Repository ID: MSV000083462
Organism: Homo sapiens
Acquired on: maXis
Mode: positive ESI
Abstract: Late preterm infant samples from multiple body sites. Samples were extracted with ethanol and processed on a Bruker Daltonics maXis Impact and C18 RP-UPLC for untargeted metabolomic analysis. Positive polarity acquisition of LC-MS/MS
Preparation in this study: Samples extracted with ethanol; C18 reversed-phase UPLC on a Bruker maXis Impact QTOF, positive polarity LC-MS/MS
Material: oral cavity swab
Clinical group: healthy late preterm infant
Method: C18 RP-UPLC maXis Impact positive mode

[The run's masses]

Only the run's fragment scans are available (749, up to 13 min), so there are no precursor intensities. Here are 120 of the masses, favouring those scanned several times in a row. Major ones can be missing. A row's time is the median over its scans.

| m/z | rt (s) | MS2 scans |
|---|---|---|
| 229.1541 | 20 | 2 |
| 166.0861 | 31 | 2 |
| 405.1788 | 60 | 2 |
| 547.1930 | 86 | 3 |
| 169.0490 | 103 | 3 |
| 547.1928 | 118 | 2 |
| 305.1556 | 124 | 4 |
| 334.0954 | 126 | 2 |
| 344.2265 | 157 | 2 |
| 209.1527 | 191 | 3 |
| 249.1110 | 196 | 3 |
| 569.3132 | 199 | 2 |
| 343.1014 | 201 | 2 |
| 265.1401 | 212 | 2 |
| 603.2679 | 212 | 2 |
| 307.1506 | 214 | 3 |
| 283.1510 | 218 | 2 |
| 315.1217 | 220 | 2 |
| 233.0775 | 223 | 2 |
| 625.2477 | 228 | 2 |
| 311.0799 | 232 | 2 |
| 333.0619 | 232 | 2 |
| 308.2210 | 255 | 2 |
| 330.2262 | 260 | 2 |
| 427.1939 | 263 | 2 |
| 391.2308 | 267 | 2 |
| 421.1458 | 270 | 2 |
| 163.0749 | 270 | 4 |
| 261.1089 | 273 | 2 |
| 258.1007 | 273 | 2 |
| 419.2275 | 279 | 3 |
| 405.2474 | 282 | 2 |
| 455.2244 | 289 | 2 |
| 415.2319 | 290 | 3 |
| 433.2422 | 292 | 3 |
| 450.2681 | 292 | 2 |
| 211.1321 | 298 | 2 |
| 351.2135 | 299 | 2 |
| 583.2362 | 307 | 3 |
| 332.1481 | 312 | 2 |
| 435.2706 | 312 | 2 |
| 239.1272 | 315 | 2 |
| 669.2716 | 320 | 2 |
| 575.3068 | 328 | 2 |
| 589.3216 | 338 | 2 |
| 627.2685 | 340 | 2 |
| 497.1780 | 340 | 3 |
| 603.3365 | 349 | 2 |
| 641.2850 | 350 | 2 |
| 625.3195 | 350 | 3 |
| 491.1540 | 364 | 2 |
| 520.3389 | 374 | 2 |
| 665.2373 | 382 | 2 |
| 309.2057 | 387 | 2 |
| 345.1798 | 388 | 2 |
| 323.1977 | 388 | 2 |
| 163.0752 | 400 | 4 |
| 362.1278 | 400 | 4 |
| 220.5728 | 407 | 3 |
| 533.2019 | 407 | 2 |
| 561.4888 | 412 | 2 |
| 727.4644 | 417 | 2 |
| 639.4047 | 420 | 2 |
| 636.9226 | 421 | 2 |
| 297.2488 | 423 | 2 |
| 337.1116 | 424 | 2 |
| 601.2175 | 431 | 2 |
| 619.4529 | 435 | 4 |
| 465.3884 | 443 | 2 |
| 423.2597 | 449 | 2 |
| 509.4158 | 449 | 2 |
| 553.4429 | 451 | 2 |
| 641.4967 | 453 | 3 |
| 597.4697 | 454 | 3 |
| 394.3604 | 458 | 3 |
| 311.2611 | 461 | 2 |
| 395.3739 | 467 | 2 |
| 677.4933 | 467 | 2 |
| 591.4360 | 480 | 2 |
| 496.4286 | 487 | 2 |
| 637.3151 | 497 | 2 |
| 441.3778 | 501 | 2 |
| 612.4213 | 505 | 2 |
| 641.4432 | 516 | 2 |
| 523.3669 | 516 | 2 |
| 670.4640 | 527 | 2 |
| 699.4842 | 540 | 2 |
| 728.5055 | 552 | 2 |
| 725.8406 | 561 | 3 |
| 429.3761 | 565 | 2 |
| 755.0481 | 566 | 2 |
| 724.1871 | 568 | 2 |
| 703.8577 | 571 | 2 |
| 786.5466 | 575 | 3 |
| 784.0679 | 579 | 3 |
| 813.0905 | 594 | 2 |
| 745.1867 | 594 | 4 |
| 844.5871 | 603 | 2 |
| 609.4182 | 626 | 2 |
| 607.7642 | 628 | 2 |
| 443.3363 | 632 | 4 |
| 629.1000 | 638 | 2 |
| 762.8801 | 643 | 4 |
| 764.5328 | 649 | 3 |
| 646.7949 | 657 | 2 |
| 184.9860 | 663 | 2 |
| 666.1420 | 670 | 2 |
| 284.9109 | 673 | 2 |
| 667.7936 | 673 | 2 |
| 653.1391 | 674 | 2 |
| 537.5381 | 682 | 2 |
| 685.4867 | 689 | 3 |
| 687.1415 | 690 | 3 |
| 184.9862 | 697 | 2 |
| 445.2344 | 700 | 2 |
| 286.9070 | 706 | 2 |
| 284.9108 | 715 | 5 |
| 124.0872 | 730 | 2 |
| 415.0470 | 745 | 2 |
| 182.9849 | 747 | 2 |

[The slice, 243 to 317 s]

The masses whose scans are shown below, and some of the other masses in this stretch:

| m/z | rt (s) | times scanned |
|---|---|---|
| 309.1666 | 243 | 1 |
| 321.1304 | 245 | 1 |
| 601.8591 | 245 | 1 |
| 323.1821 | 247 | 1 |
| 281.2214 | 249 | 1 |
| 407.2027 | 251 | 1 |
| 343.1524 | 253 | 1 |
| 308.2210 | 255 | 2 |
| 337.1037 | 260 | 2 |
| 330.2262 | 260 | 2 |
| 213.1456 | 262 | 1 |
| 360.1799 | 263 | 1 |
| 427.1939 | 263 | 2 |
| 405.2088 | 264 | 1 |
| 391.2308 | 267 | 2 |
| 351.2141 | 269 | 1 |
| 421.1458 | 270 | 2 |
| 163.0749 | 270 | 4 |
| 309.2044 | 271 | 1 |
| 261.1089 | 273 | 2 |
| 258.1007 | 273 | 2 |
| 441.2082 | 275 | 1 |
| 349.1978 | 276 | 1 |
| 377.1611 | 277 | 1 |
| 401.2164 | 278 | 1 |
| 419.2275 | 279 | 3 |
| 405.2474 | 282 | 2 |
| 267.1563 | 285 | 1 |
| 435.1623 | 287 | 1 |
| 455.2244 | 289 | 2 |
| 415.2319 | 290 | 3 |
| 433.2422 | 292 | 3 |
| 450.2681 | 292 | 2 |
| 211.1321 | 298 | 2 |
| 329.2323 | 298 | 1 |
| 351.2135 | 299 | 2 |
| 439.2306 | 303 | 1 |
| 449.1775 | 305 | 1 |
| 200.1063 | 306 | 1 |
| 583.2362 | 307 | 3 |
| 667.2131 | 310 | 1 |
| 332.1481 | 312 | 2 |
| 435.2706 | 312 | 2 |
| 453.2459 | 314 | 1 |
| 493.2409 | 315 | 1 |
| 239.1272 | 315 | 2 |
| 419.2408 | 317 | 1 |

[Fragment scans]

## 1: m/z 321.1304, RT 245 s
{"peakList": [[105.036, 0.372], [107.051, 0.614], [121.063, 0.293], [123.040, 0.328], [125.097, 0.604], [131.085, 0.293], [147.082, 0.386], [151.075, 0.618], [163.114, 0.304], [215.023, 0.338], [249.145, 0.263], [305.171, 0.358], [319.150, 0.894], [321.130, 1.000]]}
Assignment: Best ion formula, uncertain: C17H21O6+. A better scan would help confirm this.

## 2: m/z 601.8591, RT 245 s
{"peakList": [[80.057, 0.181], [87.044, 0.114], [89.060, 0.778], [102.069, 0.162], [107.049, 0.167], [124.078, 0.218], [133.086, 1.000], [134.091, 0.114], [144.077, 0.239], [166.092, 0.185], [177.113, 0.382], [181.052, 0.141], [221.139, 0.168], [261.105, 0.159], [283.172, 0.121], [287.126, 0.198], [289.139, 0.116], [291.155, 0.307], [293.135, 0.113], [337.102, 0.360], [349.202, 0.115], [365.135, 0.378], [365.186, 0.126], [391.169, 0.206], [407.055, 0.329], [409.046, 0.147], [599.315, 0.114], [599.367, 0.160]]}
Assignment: By mass alone: 89.060 C4H9O2+, 87.044 C4H7O2+. Possible markers: 89.060 (polyethylene glycol unit).

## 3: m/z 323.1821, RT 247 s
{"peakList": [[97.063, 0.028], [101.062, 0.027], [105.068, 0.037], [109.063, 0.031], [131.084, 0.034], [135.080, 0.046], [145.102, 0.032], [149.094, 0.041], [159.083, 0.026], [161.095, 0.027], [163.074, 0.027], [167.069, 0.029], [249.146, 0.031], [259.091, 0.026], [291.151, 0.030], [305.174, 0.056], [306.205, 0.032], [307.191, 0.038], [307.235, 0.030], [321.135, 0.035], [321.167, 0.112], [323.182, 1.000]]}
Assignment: Best ion formula, uncertain: C18H27O5+. A better scan would help confirm this.

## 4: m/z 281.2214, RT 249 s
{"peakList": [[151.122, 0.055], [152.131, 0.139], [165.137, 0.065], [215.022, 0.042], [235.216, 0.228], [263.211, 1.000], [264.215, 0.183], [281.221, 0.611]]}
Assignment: Likely formula C16H28N2O2 ([M+H]+, ion C16H29N2O2+).

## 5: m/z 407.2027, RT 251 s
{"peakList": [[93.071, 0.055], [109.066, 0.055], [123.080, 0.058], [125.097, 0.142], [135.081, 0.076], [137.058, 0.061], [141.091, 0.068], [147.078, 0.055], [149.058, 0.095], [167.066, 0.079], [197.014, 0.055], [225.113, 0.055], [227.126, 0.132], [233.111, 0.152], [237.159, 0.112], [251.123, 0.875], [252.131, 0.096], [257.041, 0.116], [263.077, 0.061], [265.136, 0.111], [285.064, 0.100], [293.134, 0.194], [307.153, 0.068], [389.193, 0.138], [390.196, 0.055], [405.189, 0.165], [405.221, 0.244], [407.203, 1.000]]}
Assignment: Mass differences fit H2O to 389.193. Best ion formula, uncertain: C20H32NaO7+.

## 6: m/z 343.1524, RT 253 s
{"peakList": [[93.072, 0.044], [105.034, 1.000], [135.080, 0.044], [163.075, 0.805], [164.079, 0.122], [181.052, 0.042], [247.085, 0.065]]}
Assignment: The ion is C20H23O5+. Likely class: Benzene and substituted derivatives.

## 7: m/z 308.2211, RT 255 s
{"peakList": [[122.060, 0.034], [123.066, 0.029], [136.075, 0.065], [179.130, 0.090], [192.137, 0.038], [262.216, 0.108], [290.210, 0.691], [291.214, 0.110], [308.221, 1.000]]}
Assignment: Likely formula C18H29NO3 ([M+H]+, ion C18H30NO3+). Likely class: Pyridines and derivatives.
Ranked candidates for C18H29NO3 [M+H]+:
  1-hydroxy-12-(5-hydroxy-6-methylpyridin-2-yl)dodecan-6-one, Cc1nc(CCCCCCC(=O)CCCCCO)ccc1O: 7%
  CCCCCc1nc(CCCCCCCC(=O)O)ccc1O (in silico): 6%
  other: 87%

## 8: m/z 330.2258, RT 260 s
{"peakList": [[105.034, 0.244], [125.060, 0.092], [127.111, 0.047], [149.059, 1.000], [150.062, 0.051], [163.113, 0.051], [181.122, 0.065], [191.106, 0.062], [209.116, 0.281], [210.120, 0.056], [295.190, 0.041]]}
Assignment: Likely formula C17H28O5 ([M+NH4]+, ion C17H32NO5+). A better scan would help confirm this.

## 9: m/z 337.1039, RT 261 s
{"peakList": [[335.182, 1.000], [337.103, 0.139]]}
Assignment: Best ion formula, uncertain: C18H18NaO5+. A better scan would help confirm this. Much of the strong signal is not assigned to this ion.

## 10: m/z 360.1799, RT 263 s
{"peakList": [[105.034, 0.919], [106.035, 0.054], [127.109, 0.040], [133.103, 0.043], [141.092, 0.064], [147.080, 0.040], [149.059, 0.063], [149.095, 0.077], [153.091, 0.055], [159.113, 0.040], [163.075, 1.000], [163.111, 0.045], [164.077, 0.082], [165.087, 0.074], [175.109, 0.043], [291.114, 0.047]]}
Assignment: [M+NH4]+ of C20H22O5; best candidate, uncertain: Di(propylene glycol) dibenzoate, CC(COCC(C)OC(=O)c1ccccc1)OC(=O)c1ccccc1. Likely class: Benzene and substituted derivatives.
Ranked candidates for C20H22O5 [M+NH4]+:
  Di(propylene glycol) dibenzoate, CC(COCC(C)OC(=O)c1ccccc1)OC(=O)c1ccccc1: 61%
  2-(2-benzoyloxypropoxy)propyl benzoate, CC(COC(=O)c1ccccc1)OCC(C)OC(=O)c1ccccc1: 14%
  2-(1-benzoyloxypropan-2-yloxy)propyl benzoate, CC(COC(=O)c1ccccc1)OC(C)COC(=O)c1ccccc1: 6%
  3-(3-benzoyloxypropoxy)propyl benzoate, O=C(OCCCOCCCOC(=O)c1ccccc1)c1ccccc1: 4%
  other: 15%

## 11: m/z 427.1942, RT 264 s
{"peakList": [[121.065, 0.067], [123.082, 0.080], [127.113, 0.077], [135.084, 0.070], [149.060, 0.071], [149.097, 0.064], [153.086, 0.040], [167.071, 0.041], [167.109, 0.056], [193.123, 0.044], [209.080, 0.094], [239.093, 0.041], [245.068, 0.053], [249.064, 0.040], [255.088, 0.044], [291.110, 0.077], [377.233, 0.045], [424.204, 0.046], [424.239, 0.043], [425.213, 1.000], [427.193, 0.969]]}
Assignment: The ion is C19H32NaO9+. This ion alone may not settle the call.

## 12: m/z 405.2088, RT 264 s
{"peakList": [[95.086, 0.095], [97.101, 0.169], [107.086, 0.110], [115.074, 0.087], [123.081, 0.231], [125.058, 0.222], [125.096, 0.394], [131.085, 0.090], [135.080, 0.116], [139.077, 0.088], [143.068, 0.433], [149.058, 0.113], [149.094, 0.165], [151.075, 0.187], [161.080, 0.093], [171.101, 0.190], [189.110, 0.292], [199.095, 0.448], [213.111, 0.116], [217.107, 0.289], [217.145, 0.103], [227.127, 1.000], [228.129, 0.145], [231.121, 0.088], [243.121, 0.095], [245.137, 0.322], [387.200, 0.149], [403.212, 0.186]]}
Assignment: Mass differences fit H2O to 387.200. Best ion formula, uncertain: C19H33O9+.

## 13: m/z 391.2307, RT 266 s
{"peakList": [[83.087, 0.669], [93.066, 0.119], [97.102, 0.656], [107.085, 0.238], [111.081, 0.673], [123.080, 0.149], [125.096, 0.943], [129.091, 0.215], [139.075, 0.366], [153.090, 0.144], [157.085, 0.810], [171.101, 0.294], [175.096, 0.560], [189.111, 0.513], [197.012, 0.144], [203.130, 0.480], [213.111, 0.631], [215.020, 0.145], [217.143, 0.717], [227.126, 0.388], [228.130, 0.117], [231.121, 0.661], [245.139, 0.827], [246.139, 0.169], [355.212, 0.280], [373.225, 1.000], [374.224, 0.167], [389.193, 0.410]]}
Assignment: Best ion formula, uncertain: C19H35O8+.

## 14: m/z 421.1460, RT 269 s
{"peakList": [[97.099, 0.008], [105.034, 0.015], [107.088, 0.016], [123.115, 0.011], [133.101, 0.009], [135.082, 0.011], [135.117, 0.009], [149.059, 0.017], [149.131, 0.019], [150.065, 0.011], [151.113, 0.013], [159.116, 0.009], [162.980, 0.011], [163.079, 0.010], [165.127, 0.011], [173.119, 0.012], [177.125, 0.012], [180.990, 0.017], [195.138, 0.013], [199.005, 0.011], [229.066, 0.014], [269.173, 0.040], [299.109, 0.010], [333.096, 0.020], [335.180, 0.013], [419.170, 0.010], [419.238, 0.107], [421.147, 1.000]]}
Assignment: Best ion formula, uncertain: C19H26NaO9+. A better scan would help confirm this.

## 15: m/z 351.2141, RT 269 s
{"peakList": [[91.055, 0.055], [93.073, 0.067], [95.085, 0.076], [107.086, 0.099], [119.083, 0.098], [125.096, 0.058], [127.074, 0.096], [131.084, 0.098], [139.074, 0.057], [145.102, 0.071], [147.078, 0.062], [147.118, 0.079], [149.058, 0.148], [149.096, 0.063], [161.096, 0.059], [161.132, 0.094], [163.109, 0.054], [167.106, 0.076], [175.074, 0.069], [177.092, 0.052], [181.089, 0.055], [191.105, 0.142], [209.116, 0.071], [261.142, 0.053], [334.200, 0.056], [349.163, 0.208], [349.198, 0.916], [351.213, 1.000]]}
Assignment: Best ion formula, uncertain: C20H31O5+. A better scan would help confirm this.

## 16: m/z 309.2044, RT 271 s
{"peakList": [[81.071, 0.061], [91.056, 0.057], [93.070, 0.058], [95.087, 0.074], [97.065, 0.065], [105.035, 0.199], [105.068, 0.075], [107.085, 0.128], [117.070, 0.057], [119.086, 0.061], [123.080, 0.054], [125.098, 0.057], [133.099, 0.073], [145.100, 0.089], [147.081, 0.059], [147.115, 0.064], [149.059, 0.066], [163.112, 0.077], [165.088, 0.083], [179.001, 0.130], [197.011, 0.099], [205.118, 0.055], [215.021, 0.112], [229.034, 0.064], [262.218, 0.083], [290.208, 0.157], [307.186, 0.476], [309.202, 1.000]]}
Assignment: By mass alone: 95.087 C7H11+, 81.071 C6H9+.

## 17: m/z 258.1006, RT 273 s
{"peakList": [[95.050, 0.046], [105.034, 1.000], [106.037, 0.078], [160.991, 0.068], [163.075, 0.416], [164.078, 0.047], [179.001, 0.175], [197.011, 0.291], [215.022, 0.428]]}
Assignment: Likely calcium adduct ion: CaC10H20NO4+.

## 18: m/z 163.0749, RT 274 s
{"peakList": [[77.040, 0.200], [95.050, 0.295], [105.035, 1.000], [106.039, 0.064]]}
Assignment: The ion is C10H11O2+.
Ranked candidates:
  Allyl benzoate, C=CCOC(=O)c1ccccc1 as [M+H]+: 20%
  Benzoylacetone, CC(=O)CC(=O)c1ccccc1 as [M+H]+: 11%
  3-hydroxypropyl benzoate, O=C(OCCCO)c1ccccc1 as [M+H-H2O]+: 6%
  other: 63%

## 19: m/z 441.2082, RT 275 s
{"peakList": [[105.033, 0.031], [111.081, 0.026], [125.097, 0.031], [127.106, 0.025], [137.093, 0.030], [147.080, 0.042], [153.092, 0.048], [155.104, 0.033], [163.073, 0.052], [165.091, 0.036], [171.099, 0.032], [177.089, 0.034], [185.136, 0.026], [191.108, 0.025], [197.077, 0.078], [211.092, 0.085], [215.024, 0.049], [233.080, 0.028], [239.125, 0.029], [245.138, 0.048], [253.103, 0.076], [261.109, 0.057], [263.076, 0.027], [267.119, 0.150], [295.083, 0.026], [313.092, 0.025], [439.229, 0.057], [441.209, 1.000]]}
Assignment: Best ion formula, uncertain: C20H34NaO9+.

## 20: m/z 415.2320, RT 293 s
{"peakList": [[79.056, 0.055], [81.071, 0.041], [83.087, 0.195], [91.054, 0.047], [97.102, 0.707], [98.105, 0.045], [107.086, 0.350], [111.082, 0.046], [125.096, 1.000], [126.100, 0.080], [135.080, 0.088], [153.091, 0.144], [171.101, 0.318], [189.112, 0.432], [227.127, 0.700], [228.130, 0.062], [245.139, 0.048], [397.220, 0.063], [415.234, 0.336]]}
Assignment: The ion is C21H35O8+.

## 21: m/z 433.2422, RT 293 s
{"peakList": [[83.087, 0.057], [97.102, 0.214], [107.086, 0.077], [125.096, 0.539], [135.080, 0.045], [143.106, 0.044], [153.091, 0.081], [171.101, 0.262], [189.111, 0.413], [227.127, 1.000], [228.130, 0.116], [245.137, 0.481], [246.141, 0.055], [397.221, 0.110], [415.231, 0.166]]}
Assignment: Best ion formula, uncertain: C21H37O9+.

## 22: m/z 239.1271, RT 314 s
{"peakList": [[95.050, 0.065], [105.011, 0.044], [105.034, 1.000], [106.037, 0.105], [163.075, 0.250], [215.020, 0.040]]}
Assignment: Likely formula C13H18O4 ([M+H]+, ion C13H19O4+). Likely class: Benzene and substituted derivatives.
Ranked candidates for C13H18O4 [M+H]+:
  1-(2-hydroxypropoxy)propan-2-yl benzoate, CC(O)COCC(C)OC(=O)c1ccccc1: 12%
  3-(3-hydroxypropoxy)propyl benzoate, O=C(OCCCOCCCO)c1ccccc1: 9%
  2-(2-hydroxypropoxy)propyl benzoate, CC(O)COC(C)COC(=O)c1ccccc1: 8%
  1-(1-hydroxypropan-2-yloxy)propan-2-yl benzoate, CC(CO)OCC(C)OC(=O)c1ccccc1: 5%
  2-(1-hydroxypropan-2-yloxy)propyl benzoate, CC(CO)OC(C)COC(=O)c1ccccc1: 4%
  other: 62%

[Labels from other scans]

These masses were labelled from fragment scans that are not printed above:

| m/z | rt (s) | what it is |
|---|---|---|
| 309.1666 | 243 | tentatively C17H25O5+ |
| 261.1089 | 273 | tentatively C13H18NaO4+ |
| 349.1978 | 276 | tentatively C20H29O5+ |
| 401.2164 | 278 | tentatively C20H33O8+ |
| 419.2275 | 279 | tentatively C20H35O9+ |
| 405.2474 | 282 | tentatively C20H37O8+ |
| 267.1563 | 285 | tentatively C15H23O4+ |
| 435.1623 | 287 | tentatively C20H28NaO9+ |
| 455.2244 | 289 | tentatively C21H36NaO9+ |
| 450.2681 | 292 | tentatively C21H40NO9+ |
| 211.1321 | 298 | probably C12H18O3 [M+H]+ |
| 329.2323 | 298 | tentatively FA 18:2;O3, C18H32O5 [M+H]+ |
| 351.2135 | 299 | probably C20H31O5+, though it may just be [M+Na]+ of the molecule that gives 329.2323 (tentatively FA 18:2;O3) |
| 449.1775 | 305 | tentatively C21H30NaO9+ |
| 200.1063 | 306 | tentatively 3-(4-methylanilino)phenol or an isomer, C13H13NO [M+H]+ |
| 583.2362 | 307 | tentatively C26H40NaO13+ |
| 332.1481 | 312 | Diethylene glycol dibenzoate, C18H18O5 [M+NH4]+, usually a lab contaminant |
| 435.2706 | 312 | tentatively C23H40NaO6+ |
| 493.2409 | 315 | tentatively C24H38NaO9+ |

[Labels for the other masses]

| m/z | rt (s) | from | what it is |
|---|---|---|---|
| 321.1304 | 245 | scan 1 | tentatively C17H21O6+ |
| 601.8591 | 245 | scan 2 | unassigned |
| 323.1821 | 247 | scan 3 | tentatively C18H27O5+ |
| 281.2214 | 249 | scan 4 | probably C16H28N2O2 [M+H]+ |
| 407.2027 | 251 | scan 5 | tentatively C20H32NaO7+ |
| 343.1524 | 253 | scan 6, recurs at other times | C20H23O5+ (perhaps background, or a peak's tail) |
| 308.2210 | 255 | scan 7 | probably C18H29NO3 [M+H]+ |
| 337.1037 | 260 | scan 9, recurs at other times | tentatively C18H18NaO5+ (the spectrum may be mixed) (perhaps background, or a peak's tail) |
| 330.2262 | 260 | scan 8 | probably C17H28O5 [M+NH4]+ |
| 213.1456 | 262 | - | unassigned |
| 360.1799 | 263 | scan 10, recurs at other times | tentatively Di(propylene glycol) dibenzoate, C20H22O5 [M+NH4]+, usually a lab contaminant (perhaps background, or a peak's tail) |
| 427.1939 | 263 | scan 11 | probably C19H32NaO9+ |
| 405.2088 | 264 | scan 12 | tentatively C19H33O9+ |
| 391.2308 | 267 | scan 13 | tentatively C19H35O8+ |
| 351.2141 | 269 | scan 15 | tentatively C20H31O5+ |
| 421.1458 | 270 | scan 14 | tentatively C19H26NaO9+ |
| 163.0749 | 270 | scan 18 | C10H11O2+ |
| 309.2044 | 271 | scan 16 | unassigned |
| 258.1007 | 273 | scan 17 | probably a calcium adduct ion |
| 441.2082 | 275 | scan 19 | tentatively C20H34NaO9+ |
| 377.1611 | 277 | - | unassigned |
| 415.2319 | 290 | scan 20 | C21H35O8+ |
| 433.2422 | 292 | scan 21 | tentatively C21H37O9+ |
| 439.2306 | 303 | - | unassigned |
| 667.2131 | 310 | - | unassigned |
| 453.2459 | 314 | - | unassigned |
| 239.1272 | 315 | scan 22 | probably C13H18O4 [M+H]+ |
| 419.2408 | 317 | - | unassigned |